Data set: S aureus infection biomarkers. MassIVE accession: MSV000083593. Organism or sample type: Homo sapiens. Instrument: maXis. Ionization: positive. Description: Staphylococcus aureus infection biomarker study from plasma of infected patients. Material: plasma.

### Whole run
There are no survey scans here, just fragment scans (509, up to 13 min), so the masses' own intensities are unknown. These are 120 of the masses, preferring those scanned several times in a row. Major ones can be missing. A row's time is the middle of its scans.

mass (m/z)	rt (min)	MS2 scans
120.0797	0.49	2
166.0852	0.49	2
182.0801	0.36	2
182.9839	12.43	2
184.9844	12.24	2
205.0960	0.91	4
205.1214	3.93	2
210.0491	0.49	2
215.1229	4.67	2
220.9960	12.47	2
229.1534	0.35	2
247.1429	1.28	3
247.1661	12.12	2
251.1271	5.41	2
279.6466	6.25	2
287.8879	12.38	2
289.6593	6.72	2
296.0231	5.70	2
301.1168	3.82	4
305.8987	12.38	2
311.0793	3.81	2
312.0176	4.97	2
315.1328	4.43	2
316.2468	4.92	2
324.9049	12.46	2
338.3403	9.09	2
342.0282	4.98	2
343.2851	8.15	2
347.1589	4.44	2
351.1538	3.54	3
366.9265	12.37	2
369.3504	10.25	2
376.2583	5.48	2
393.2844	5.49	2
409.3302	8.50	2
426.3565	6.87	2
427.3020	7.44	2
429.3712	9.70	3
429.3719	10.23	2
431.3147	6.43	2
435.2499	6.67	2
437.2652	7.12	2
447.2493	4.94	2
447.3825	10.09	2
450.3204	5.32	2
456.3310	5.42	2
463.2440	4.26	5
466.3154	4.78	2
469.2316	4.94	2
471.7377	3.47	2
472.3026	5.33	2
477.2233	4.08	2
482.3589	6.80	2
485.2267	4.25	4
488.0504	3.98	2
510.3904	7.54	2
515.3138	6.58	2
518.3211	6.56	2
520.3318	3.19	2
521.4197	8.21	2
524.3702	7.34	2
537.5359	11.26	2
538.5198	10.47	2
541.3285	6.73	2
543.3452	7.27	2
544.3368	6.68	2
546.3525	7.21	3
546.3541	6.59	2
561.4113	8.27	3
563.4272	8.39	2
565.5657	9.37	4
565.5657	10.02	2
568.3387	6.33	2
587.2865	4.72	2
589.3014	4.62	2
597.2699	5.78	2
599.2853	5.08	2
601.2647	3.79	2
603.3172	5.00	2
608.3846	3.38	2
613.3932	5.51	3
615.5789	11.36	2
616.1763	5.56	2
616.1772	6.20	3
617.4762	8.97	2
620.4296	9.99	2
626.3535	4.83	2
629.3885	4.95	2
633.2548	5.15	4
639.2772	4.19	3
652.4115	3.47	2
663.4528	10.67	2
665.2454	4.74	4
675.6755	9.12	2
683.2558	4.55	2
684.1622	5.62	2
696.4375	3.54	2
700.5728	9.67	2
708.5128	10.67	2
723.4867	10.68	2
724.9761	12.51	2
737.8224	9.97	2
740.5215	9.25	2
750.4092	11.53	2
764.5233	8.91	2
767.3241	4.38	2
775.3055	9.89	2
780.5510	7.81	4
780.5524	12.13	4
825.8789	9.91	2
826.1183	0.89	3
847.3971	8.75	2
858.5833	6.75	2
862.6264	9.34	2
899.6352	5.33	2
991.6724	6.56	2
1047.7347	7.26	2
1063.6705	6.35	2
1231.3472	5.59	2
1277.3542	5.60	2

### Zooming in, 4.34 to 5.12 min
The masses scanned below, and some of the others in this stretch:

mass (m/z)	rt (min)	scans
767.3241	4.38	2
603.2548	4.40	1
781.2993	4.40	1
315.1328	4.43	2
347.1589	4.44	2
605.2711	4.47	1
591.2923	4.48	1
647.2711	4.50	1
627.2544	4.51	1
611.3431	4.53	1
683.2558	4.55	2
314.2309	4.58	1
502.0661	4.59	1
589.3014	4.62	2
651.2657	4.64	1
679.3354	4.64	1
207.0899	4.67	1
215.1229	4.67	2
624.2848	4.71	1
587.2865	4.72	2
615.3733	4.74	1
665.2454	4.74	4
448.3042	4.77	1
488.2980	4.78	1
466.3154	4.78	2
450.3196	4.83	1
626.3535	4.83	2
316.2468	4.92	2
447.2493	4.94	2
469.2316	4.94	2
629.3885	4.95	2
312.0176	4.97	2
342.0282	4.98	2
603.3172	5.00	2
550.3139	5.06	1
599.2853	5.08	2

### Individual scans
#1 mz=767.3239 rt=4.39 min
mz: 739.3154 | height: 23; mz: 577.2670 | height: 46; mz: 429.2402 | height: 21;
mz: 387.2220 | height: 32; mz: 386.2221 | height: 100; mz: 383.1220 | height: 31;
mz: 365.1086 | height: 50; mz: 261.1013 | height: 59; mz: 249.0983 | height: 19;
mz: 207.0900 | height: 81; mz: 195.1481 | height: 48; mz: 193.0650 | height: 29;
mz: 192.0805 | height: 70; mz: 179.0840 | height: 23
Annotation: Likely formula C37H46N6O12 ([M+H]+, ion C37H47N6O12+). (p = 0.80).
Peak assignments:
- m/z 179.0840 C14H11+
- m/z 192.0805 C14H10N+
- m/z 193.0650 C14H9O+
- m/z 195.1481 C11H19N2O+
- m/z 207.0900 C14H11N2+
Possible structures for C37H46N6O12 [M+H]+ (probability):
- CCCCC1=NC2(CCCC2)C(=O)N1Cc1ccc(-c2ccccc2-c2nnn(C3OC(C(=O)OC4OC(CO)C(O)C(O)C4O)C(O)C(O)C3O)n2)cc1 (in silico), p=0.13
- CCCCC1=NC2(CCCC2)C(=O)N1Cc1ccc(-c2ccccc2-c2nnn(C3OC(C(=O)O)C(O)C(OC4OC(CO)C(O)C(O)C4O)C3O)n2)cc1 (in silico), p=0.03
- something else, p=0.84

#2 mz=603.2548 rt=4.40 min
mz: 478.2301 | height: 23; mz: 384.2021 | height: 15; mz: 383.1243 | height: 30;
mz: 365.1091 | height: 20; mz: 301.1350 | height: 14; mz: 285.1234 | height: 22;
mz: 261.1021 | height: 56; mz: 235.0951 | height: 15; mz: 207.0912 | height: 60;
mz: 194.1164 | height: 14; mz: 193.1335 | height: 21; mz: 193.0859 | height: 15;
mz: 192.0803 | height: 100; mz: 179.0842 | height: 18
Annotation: Tentative composition C31H35N6O7+. (p = 0.52).
Peak assignments:
- m/z 179.0842 C14H11+
- m/z 192.0803 C14H10N+
- m/z 193.1335 C11H17N2O+
- m/z 194.1164 C11H16NO2+
- m/z 207.0912 C14H11N2+
- m/z 261.1021 C17H13N2O+

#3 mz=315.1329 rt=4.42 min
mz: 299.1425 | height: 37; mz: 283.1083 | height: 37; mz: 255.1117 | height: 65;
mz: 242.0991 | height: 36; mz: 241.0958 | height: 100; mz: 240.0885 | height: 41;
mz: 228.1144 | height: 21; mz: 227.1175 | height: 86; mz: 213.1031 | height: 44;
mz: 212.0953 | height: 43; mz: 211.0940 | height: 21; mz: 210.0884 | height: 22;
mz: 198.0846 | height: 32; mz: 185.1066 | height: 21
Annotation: Likely formula C17H18N2O4 ([M+H]+, ion C17H19N2O4+). (p = 0.89).
Peak assignments:
- m/z 185.1066 C12H13N2+
- m/z 210.0884 C14H12NO+
- m/z 211.0940 C11H15O4+
- m/z 227.1175 C14H15N2O+ (C3H4O3 lost)
- m/z 241.0958 C14H13N2O2+ (C3H6O2 lost)
- m/z 255.1117 C15H15N2O2+ (C2H4O2 lost)
- m/z 283.1083 C16H15N2O3+ (CH4O lost)

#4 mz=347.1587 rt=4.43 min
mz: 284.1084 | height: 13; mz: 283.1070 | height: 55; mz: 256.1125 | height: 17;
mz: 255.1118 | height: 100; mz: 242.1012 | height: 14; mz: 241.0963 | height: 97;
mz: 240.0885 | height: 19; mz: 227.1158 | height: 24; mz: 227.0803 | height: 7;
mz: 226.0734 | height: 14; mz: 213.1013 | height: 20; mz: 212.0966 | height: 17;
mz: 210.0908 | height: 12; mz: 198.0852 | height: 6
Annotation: Likely formula C18H22N2O5 ([M+H]+, ion C18H23N2O5+). (p = 0.93).
Peak assignments:
- m/z 210.0908 C14H12NO+
- m/z 213.1013 C13H13N2O+
- m/z 227.0803 C13H11N2O2+
- m/z 227.1158 C14H15N2O+
- m/z 241.0963 C14H13N2O2+
- m/z 255.1118 C15H15N2O2+ (C3H8O3 lost)
- m/z 283.1070 C16H15N2O3+

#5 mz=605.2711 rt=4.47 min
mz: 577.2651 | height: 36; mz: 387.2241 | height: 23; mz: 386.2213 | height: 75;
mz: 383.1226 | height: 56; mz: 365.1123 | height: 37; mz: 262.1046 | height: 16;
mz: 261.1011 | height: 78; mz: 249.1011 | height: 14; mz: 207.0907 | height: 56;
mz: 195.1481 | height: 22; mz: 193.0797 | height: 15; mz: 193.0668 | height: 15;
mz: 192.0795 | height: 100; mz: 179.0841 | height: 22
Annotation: Tentatively CCCCC1=NC2(CCCC2)C(=O)N1Cc1ccc(-c2ccccc2-c2nnn(C3OC(C(=O)O)C(O)C(O)C3O)n2)cc1 (C31H36N6O7, [M+H]+). (p = 0.55). Likely class: Benzene and substituted derivatives.
Peak assignments:
- m/z 179.0841 C14H11+
- m/z 192.0795 C14H10N+
- m/z 193.0797 C6H13N2O5+
- m/z 195.1481 C11H19N2O+
- m/z 207.0907 C14H11N2+
- m/z 249.1011 C16H13N2O+
- m/z 261.1011 C17H13N2O+
- m/z 386.2213 C25H28N3O+
Possible structures for C31H36N6O7 [M+H]+ (probability):
- CCCCC1=NC2(CCCC2)C(=O)N1Cc1ccc(-c2ccccc2-c2nnn(C3OC(C(=O)O)C(O)C(O)C3O)n2)cc1, p=0.55
- CCCCC1=NC2(CCCC2)C(=O)N1Cc1ccc(-c2ccccc2-c2nnnn2C2OC(C(=O)O)C(O)C(O)C2O)cc1, p=0.07
- something else, p=0.38

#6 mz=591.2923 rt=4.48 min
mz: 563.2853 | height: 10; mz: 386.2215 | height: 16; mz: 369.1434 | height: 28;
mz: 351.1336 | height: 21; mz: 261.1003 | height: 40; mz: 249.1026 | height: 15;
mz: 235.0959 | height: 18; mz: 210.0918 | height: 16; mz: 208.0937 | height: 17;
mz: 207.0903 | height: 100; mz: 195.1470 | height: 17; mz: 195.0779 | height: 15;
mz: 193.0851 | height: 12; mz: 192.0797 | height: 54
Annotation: Tentatively CCCCC1=NC2(CCCC2)C(=O)N1Cc1ccc(-c2ccccc2-c2nnn(C3OC(CO)C(O)C(O)C3O)n2)cc1 (C31H38N6O6, [M+H]+). (p = 0.60). Likely class: Benzene and substituted derivatives.
Peak assignments:
- m/z 192.0797 C14H10N+
- m/z 195.1470 C11H19N2O+
- m/z 207.0903 C14H11N2+
- m/z 210.0918 C14H12NO+
- m/z 249.1026 C16H13N2O+
- m/z 261.1003 C17H13N2O+
- m/z 386.2215 C25H28N3O+
Possible structures for C31H38N6O6 [M+H]+ (probability):
- CCCCC1=NC2(CCCC2)C(=O)N1Cc1ccc(-c2ccccc2-c2nnn(C3OC(CO)C(O)C(O)C3O)n2)cc1, p=0.60
- something else, p=0.40

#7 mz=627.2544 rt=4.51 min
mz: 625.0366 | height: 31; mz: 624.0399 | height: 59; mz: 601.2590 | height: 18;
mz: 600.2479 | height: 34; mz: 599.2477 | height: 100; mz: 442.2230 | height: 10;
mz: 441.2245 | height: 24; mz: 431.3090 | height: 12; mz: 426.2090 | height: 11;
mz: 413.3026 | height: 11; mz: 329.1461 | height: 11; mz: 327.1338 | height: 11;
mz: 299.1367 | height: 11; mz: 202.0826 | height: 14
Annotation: Comes out with scan 5, and together they fit one molecule, C31H36N6O7, as [M+H]+ there and [M+Na]+ here. That would make the ion C31H36N6NaO7+.

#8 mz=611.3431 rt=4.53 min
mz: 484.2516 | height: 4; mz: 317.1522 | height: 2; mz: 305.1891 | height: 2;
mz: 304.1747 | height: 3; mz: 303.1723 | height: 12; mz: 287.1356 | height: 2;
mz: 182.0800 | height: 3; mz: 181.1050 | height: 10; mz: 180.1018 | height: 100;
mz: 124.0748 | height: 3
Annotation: Likely formula C33H46N4O7 ([M+H]+, ion C33H47N4O7+). (p = 0.85). Likely class: Tetrapyrroles and derivatives.
Peak assignments:
- m/z 180.1018 C10H14NO2+
- m/z 303.1723 C22H23O+

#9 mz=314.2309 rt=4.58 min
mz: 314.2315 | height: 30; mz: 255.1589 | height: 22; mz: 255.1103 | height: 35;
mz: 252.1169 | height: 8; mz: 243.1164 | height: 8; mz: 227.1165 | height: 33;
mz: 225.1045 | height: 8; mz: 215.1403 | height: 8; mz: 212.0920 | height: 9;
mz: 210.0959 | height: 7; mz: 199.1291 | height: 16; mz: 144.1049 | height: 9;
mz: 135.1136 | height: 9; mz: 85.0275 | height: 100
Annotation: Tentative composition C17H32NO4+. (p = 0.89). Likely class: Fatty Acyls.
Peak assignments:
- m/z 85.0275 C4H5O2+
- m/z 215.1403 C15H19O+
- m/z 255.1589 C14H23O4+ (C3H9N lost)
- m/z 314.2315 precursor

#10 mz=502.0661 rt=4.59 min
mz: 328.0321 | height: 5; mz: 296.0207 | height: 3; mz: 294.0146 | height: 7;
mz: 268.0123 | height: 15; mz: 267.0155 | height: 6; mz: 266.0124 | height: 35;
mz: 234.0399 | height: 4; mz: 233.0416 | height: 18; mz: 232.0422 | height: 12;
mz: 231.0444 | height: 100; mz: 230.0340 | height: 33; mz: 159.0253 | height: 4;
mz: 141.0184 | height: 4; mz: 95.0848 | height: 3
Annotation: Likely formula C21H21Cl2NO9 ([M+H]+, ion C21H22Cl2NO9+). (p = 0.76). Likely class: Organooxygen compounds.
Peak assignments:
- m/z 232.0422 C8H10NO7+
- m/z 266.0124 C13H10Cl2NO+
- m/z 328.0321 C11H16Cl2NO6+
Possible structures for C21H21Cl2NO9 [M+H]+ (probability):
- COC(=O)Cc1cc(OC2OC(C(=O)O)C(O)C(O)C2O)ccc1Nc1c(Cl)cccc1Cl (in silico), p=0.12
- something else, p=0.88

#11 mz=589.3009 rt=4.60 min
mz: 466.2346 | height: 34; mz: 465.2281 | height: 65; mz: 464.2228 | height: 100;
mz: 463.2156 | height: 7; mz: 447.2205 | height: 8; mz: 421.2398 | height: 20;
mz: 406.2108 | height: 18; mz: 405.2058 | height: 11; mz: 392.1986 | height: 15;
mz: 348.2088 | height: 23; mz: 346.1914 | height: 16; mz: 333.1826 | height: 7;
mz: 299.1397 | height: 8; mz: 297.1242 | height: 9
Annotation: Likely formula C33H40N4O6 ([M+H]+, ion C33H41N4O6+). (p = 0.86). Likely class: Tetrapyrroles and derivatives.
Peak assignments:
- m/z 333.1826 C23H25O2+
- m/z 346.1914 C22H24N3O+
- m/z 348.2088 C15H30N3O6+
- m/z 392.1986 C28H26NO+
- m/z 421.2398 C21H33N4O5+
- m/z 447.2205 C22H31N4O6+
- m/z 464.2228 C31H30NO3+
Possible structures for C33H40N4O6 [M+H]+ (probability):
- CC=C1C(=CC2=NC(=Cc3[nH]c(CC4NC(=O)C(CC)=C4C)c(C)c3CCC(=O)O)C(CCC(=O)O)=C2C)NC(=O)C1C (in silico), p=0.13
- something else, p=0.87

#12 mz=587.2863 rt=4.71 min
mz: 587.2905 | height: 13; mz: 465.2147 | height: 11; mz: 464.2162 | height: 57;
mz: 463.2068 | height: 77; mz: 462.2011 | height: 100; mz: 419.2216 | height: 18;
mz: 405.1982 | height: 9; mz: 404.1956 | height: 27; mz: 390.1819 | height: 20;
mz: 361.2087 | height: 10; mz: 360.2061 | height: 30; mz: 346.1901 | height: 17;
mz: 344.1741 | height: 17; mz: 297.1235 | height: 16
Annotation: Tentative composition C33H39N4O6+. (p = 0.74). Likely class: Tetrapyrroles and derivatives.
Peak assignments:
- m/z 344.1741 C22H22N3O+
- m/z 346.1901 C22H24N3O+
- m/z 360.2061 C23H26N3O+
- m/z 463.2068 C28H31O6+
- m/z 465.2147 C30H29N2O3+
Possible structures for C33H38N4O6 [M+H]+ (probability):
- C=CC1=C(C)C(=O)NC1=CC1=NC(=Cc2[nH]c(CC3NC(=O)C(CC)=C3C)c(C)c2CCC(=O)O)C(CCC(=O)O)=C1C (in silico), p=0.10
- something else, p=0.90

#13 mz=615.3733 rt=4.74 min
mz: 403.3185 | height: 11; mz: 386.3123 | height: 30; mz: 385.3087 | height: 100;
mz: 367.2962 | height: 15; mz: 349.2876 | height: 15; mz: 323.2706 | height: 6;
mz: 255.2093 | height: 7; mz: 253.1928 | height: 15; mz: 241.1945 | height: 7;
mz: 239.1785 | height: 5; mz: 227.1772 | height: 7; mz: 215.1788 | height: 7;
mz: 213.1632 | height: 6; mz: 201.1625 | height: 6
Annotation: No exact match. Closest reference: Cholic acid glucuronide, CC(CCC(=O)O)C1CCC2C3C(O)CC4CC(OC5OC(C(=O)O)C(O)C(O)C5O)CCC4(C)C3CC(O)C12C ([M+H]+ 585.3269), shifted by +30.0470 (+C2H6). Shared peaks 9, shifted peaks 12. Ion C32H55O11+, neutral C32H54O11. The formula is firmer than the structure.
Peak assignments:
- m/z 201.1625 C15H21+
- m/z 213.1632 C16H21+
- m/z 215.1788 C16H23+
- m/z 227.1772 C17H23+
- m/z 239.1785 C18H23+
- m/z 241.1945 C18H25+
- m/z 255.2093 C19H27+
- m/z 385.3087 C26H41O2+
- m/z 403.3185 C26H43O3+

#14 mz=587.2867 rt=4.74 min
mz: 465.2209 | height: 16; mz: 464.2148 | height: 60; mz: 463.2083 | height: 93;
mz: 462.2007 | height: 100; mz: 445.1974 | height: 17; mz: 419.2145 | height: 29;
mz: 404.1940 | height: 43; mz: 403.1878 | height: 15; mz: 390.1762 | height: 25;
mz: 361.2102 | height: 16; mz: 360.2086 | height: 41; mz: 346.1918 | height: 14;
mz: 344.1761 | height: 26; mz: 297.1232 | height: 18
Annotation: Likely formula C33H38N4O6 ([M+H]+, ion C33H39N4O6+). (p = 0.90). Likely class: Tetrapyrroles and derivatives.
Peak assignments:
- m/z 344.1761 C22H22N3O+
- m/z 346.1918 C22H24N3O+
- m/z 360.2086 C16H30N3O6+
- m/z 403.1878 C26H27O4+
- m/z 404.1940 C24H26N3O3+
- m/z 419.2145 C22H31N2O6+
- m/z 445.1974 C28H29O5+
- m/z 463.2083 C28H31O6+
- m/z 464.2148 C26H30N3O5+
Possible structures for C33H38N4O6 [M+H]+ (probability):
- C=CC1=C(C)C(=O)NC1=CC1=NC(=Cc2[nH]c(CC3NC(=O)C(CC)=C3C)c(C)c2CCC(=O)O)C(CCC(=O)O)=C1C (in silico), p=0.12
- something else, p=0.88

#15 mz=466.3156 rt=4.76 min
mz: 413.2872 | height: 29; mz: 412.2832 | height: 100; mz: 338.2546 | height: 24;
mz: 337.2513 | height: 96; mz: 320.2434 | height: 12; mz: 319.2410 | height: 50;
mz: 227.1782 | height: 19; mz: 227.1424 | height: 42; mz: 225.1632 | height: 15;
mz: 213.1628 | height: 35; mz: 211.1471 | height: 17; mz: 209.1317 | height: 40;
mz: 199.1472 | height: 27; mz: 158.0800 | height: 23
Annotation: Neutral formula C26H43NO6 ([M+H]+); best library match glycocholic acid, SMILES CC(CCC(=O)NCC(=O)O)C1CCC2C3C(O)CC4CC(O)CCC4(C)C3CC(O)C12C. Class: Steroids and steroid derivatives.
Peak assignments:
- m/z 158.0800 C7H12NO3+
- m/z 199.1472 C15H19+
- m/z 209.1317 C16H17+
- m/z 211.1471 C16H19+
- m/z 213.1628 C16H21+
- m/z 225.1632 C17H21+
- m/z 227.1424 C16H19O+
- m/z 227.1782 C17H23+
- m/z 319.2410 C24H31+
- m/z 337.2513 C24H33O+
- m/z 412.2832 C26H38NO3+ (3 H2O lost)

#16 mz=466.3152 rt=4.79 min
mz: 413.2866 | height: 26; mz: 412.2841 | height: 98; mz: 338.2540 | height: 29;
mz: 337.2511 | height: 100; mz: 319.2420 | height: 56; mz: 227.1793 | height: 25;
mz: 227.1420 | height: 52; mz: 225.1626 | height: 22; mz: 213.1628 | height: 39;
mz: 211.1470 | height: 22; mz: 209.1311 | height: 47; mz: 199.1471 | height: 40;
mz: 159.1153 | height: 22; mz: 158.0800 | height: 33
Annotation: [M+H]+ of glycocholic acid (C26H43NO6); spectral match. CC(CCC(=O)NCC(=O)O)C1CCC2C3C(O)CC4CC(O)CCC4(C)C3CC(O)C12C. (Lipids and lipid-like molecules / Steroids and steroid derivatives).
Peak assignments:
- m/z 158.0800 C7H12NO3+
- m/z 159.1153 C12H15+
- m/z 199.1471 C15H19+
- m/z 209.1311 C16H17+
- m/z 211.1470 C16H19+
- m/z 213.1628 C16H21+
- m/z 225.1626 C17H21+
- m/z 227.1420 C16H19O+
- m/z 227.1793 C17H23+
- m/z 319.2420 C24H31+
- m/z 337.2511 C24H33O+
- m/z 412.2841 C26H38NO3+ (3 H2O lost)

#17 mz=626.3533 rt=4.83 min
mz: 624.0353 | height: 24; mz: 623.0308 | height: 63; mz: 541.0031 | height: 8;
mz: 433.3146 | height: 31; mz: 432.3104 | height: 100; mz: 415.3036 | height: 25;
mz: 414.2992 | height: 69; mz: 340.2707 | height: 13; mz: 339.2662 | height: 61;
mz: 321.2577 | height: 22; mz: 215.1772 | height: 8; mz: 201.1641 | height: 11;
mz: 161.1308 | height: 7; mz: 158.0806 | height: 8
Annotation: Likely formula C32H51NO11 ([M+H]+, ion C32H52NO11+). (p = 0.97). Likely class: Steroids and steroid derivatives.
Peak assignments:
- m/z 158.0806 C7H12NO3+
- m/z 161.1308 C12H17+
- m/z 201.1641 C15H21+
- m/z 215.1772 C16H23+
- m/z 321.2577 C24H33+
- m/z 339.2662 C24H35O+
- m/z 414.2992 C26H40NO3+
- m/z 432.3104 C26H42NO4+
Possible structures for C32H51NO11 [M+H]+ (probability):
- Glycochenodeoxycholic acid 3-glucuronide, CC(CCC(=O)NCC(=O)O)C1CCC2C3C(O)CC4CC(OC5OC(C(=O)O)C(O)C(O)C5O)CCC4(C)C3CCC12C, p=0.23
- CC(CCC(=O)NCC(=O)O)C1CCC2C3CCC4CC(OC5OC(C(=O)O)C(O)C(O)C5O)CCC4(C)C3CC(O)C12C (in silico), p=0.08
- something else, p=0.69

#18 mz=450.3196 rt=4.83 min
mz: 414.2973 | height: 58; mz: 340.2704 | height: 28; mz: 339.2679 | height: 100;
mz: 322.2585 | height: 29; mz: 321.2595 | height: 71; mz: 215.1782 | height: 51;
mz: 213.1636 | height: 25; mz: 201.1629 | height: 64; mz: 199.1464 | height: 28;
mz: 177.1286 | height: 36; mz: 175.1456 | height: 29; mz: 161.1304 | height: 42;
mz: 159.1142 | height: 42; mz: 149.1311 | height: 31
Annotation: Glycoursodeoxycholic acid, C26H43NO5, [M+H]+, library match (level 2). SMILES CC(CCC(=O)NCC(=O)O)C1CCC2C3C(O)CC4CC(O)CCC4(C)C3CCC12C Alternative with the same formula: glycodeoxycholic acid (CC(CCC(=O)NCC(=O)O)C1CCC2C3CCC4CC(O)CCC4(C)C3CC(O)C12C). Compound class: Steroids and steroid derivatives.
Peak assignments:
- m/z 149.1311 C11H17+
- m/z 161.1304 C12H17+
- m/z 175.1456 C13H19+
- m/z 199.1464 C15H19+
- m/z 201.1629 C15H21+
- m/z 213.1636 C16H21+
- m/z 215.1782 C16H23+
- m/z 321.2595 C17H37O5+
- m/z 339.2679 C24H35O+
- m/z 414.2973 C26H40NO3+ (2 H2O lost)

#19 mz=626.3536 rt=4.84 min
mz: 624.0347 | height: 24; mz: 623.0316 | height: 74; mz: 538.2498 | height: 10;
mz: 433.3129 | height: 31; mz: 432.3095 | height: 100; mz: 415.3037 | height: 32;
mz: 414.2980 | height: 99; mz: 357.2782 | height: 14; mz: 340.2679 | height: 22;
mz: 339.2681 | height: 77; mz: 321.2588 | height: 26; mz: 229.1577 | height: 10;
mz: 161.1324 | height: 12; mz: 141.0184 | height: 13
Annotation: Likely formula C32H51NO11 ([M+H]+, ion C32H52NO11+). (p = 0.96). Likely class: Steroids and steroid derivatives.
Peak assignments:
- m/z 141.0184 C6H5O4+
- m/z 161.1324 C12H17+
- m/z 229.1577 C16H21O+
- m/z 339.2681 C24H35O+
- m/z 357.2782 C24H37O2+
- m/z 414.2980 C26H40NO3+
- m/z 432.3095 C26H42NO4+
Possible structures for C32H51NO11 [M+H]+ (probability):
- Glycochenodeoxycholic acid 3-glucuronide, CC(CCC(=O)NCC(=O)O)C1CCC2C3C(O)CC4CC(OC5OC(C(=O)O)C(O)C(O)C5O)CCC4(C)C3CCC12C, p=0.23
- CC(CCC(=O)NCC(=O)O)C1CCC2C3CCC4CC(OC5OC(C(=O)O)C(O)C(O)C5O)CCC4(C)C3CC(O)C12C (in silico), p=0.08
- something else, p=0.69

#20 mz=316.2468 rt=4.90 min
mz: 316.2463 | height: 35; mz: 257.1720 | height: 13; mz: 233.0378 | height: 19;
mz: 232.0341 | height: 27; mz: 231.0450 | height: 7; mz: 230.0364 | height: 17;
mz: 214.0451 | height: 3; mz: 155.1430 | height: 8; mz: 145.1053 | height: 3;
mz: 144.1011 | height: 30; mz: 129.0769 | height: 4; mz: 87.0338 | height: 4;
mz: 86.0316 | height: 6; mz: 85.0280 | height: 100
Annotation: CAR 10:0, C17H33NO4, [M+H]+; acylcarnitine by its class-specific fragments.
Peak assignments:
- m/z 85.0280 C4H5O2+
- m/z 144.1011 C7H14NO2+
- m/z 155.1430 C10H19O+
- m/z 257.1720 C14H25O4+ (C3H9N lost)
- m/z 316.2463 precursor

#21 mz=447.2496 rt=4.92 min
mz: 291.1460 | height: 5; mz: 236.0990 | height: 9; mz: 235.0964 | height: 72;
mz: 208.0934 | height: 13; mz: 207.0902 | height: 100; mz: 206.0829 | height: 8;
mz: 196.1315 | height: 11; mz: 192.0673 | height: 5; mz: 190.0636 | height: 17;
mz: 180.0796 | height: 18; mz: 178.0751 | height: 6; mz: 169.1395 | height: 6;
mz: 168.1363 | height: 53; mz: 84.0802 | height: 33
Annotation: [M+H]+ of C25H30N6O2, probably CCCCC(=O)NC1(C(=O)NCc2ccc(-c3ccccc3-c3nn[nH]n3)cc2)CCCC1. (p = 0.73). Likely class: Benzene and substituted derivatives.
Peak assignments:
- m/z 84.0802 C5H10N+
- m/z 168.1363 C10H18NO+
- m/z 180.0796 C13H10N+
- m/z 190.0636 C14H8N+
- m/z 196.1315 C11H18NO2+
- m/z 207.0902 C14H11N2+
- m/z 235.0964 C14H11N4+
Possible structures for C25H30N6O2 [M+H]+ (probability):
- CCCCC(=O)NC1(C(=O)NCc2ccc(-c3ccccc3-c3nn[nH]n3)cc2)CCCC1, p=0.73
- something else, p=0.27

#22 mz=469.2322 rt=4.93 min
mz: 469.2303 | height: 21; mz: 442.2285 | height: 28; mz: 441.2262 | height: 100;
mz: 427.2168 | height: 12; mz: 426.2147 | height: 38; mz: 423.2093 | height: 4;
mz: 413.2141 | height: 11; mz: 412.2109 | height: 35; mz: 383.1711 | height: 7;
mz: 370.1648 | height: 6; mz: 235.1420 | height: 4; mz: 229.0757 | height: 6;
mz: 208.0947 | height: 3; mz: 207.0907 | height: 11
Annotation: Comes out with scan 21, and together they fit one molecule, C25H30N6O2, as [M+H]+ there and [M+Na]+ here. That would make the ion C25H30N6NaO2+.

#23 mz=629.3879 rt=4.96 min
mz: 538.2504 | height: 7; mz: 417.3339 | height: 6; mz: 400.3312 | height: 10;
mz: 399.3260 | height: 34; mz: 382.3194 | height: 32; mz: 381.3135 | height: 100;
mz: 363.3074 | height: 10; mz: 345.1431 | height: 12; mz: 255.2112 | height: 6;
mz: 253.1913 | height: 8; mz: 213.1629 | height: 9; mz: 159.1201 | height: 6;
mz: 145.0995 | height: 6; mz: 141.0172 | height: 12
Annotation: Likely formula C33H56O11 ([M+H]+, ion C33H57O11+). Some main peaks are unassigned, so the spectrum may be mixed.

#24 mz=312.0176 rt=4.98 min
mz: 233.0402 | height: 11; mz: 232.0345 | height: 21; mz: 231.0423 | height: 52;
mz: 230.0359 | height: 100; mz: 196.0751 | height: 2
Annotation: 5-Hydroxy Diclofenac, O=C(O)Cc1cc(O)ccc1Nc1c(Cl)cccc1Cl or a close isomer (C14H11Cl2NO3, [M+H]+). (p = 0.92). Likely class: Benzene and substituted derivatives.
Peak assignments:
- m/z 230.0359 C13H9ClNO+ (CH3ClO2 lost)

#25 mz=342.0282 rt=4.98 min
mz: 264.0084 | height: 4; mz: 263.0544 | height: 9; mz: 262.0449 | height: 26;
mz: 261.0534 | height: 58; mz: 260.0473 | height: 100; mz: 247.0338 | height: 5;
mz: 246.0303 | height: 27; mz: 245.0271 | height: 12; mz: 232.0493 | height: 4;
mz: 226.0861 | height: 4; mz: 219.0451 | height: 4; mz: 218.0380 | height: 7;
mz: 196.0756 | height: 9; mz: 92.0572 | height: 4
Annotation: Likely formula C15H13Cl2NO4 ([M+H]+, ion C15H14Cl2NO4+). (p = 0.97). Likely class: Benzene and substituted derivatives.
Peak assignments:
- m/z 196.0756 C13H10NO+
- m/z 226.0861 C14H12NO2+
- m/z 232.0493 C13H11ClNO+
- m/z 246.0303 C13H9ClNO2+ (C2H5ClO2 lost)
- m/z 260.0473 C14H11ClNO2+ (CH3ClO2 lost)
Possible structures for C15H13Cl2NO4 [M+H]+ (probability):
- 3'-hydroxy-4'-methoxydiclofenac, COc1cc(Cl)c(Nc2ccccc2CC(=O)O)c(Cl)c1O, p=0.25
- COc1cc(Cl)c(Nc2ccc(O)cc2CC(=O)O)c(Cl)c1 (in silico), p=0.06
- COc1ccc(Nc2c(Cl)cc(O)cc2Cl)c(CC(=O)O)c1 (in silico), p=0.05
- something else, p=0.64

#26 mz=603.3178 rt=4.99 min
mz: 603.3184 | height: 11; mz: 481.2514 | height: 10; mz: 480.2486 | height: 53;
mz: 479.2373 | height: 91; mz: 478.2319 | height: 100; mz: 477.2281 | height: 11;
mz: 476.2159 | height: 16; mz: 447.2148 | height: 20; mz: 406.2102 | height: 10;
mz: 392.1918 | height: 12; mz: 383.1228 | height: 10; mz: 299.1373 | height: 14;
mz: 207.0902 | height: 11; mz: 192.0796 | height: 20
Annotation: Likely formula C34H42N4O6 ([M+H]+, ion C34H43N4O6+). (p = 0.94). Likely class: Tetrapyrroles and derivatives.
Peak assignments:
- m/z 192.0796 C14H10N+
- m/z 207.0902 C14H11N2+
- m/z 299.1373 C17H19N2O3+
- m/z 406.2102 C24H28N3O3+
- m/z 447.2148 C28H31O5+
- m/z 479.2373 C29H35O6+
- m/z 603.3184 precursor

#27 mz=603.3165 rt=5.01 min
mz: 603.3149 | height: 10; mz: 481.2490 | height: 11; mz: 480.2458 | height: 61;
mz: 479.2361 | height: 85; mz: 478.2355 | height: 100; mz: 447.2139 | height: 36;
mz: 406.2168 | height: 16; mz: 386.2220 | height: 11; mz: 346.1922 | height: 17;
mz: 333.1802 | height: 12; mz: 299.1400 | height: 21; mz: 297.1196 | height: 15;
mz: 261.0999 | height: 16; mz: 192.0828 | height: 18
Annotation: Likely formula C34H42N4O6 ([M+H]+, ion C34H43N4O6+). (p = 0.94). Likely class: Tetrapyrroles and derivatives.
Peak assignments:
- m/z 261.0999 C17H13N2O+
- m/z 299.1400 C22H19O+
- m/z 386.2220 C25H28N3O+
- m/z 447.2139 C28H31O5+
- m/z 478.2355 C32H32NO3+
- m/z 479.2361 C29H35O6+
- m/z 480.2458 C27H34N3O5+
- m/z 603.3149 precursor

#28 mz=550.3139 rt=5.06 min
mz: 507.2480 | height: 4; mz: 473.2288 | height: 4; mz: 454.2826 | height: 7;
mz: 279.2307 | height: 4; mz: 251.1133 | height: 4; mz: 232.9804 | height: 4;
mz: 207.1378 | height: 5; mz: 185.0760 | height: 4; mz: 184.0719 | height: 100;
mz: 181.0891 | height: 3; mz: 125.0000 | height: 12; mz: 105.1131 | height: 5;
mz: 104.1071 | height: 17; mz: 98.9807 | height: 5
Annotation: Likely formula C26H48NO9P ([M+H]+, ion C26H49NO9P+). (p = 0.81). Likely class: Glycerophospholipids.
Peak assignments:
- m/z 104.1071 C5H14NO+
- m/z 125.0000 C2H6O4P+
- m/z 184.0719 C5H15NO4P+
- m/z 207.1378 C13H19O2+

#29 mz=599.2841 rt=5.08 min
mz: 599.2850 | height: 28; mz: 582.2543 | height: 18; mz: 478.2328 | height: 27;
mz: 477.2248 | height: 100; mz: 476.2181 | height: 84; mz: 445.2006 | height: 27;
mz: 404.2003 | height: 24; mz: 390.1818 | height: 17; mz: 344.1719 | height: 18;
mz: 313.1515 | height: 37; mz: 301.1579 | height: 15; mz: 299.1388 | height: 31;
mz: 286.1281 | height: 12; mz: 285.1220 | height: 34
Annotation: Likely formula C34H38N4O6 ([M+H]+, ion C34H39N4O6+). (p = 0.83). Likely class: Tetrapyrroles and derivatives.
Peak assignments:
- m/z 285.1220 C16H17N2O3+
- m/z 301.1579 C22H21O+
- m/z 313.1515 C18H21N2O3+
- m/z 344.1719 C22H22N3O+
- m/z 404.2003 C29H26NO+
- m/z 582.2543 C34H36N3O6+ (NH3 lost)
- m/z 599.2850 precursor

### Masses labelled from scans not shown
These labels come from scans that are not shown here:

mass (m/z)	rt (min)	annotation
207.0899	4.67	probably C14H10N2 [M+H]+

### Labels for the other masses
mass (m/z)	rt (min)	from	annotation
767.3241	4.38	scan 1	probably C37H46N6O12 [M+H]+
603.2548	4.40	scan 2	tentatively C31H35N6O7+
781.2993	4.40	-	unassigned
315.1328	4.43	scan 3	probably C17H18N2O4 [M+H]+
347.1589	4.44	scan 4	probably C18H22N2O5 [M+H]+
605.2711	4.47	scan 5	tentatively CCCCC1=NC2(CCCC2)C(=O)N1Cc1ccc(-c2ccccc2-c2nnn(C3OC(C(=O)O)C(O)C(O)C3O)n2)cc1, C31H36N6O7 [M+H]+
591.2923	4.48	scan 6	tentatively CCCCC1=NC2(CCCC2)C(=O)N1Cc1ccc(-c2ccccc2-c2nnn(C3OC(CO)C(O)C(O)C3O)n2)cc1, C31H38N6O6 [M+H]+
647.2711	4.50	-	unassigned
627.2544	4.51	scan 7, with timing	probably [M+Na]+ of the molecule that gives 605.2711 (C31H36N6O7)
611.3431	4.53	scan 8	probably C33H46N4O7 [M+H]+
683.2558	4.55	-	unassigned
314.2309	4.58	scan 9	tentatively C17H32NO4+
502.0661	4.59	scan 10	probably C21H21Cl2NO9 [M+H]+
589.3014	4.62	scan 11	probably C33H40N4O6 [M+H]+
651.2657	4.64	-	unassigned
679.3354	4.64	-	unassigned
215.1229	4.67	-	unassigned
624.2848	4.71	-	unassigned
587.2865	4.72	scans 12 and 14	probably C33H38N4O6 [M+H]+
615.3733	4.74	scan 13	probably C32H54O11 [M+H]+
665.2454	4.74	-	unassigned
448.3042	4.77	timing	probably [M+H-H2O]+ of the molecule that gives 466.3154 (putatively glycocholic acid)
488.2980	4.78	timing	probably [M+Na]+ of the molecule that gives 466.3154 (putatively glycocholic acid)
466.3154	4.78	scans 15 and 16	putatively glycocholic acid, C26H43NO6 [M+H]+
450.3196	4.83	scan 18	putatively Glycoursodeoxycholic acid or an isomer, C26H43NO5 [M+H]+
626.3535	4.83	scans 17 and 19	probably C32H51NO11 [M+H]+
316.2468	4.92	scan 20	CAR 10:0, C17H33NO4 [M+H]+
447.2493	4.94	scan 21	likely CCCCC(=O)NC1(C(=O)NCc2ccc(-c3ccccc3-c3nn[nH]n3)cc2)CCCC1, C25H30N6O2 [M+H]+
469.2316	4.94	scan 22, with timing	probably [M+Na]+ of the molecule that gives 447.2493 (C25H30N6O2)
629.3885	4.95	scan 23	probably C33H56O11 [M+H]+ (the spectrum may be mixed)
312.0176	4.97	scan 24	5-Hydroxy Diclofenac or an isomer, C14H11Cl2NO3 [M+H]+
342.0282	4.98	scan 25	probably C15H13Cl2NO4 [M+H]+
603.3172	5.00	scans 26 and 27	probably C34H42N4O6 [M+H]+
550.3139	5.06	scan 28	probably C26H48NO9P [M+H]+
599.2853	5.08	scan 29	probably C34H38N4O6 [M+H]+

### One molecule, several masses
- At 4.47 min, 2 masses probably come from one molecule, tentatively CCCCC1=NC2(CCCC2)C(=O)N1Cc1ccc(-c2ccccc2-c2nnn(C3OC(C(=O)O)C(O)C(O)C3O)n2)cc1 (C31H36N6O7): 605.2711 [M+H]+ and 627.2544 [M+Na]+.
- At 4.78 min, 3 masses probably come from one molecule, putatively glycocholic acid (C26H43NO6): 466.3154 [M+H]+, 488.2980 [M+Na]+ and 448.3042 [M+H-H2O]+.
- At 4.94 min, 2 masses probably come from one molecule, likely CCCCC(=O)NC1(C(=O)NCc2ccc(-c3ccccc3-c3nn[nH]n3)cc2)CCCC1 (C25H30N6O2): 447.2493 [M+H]+ and 469.2316 [M+Na]+.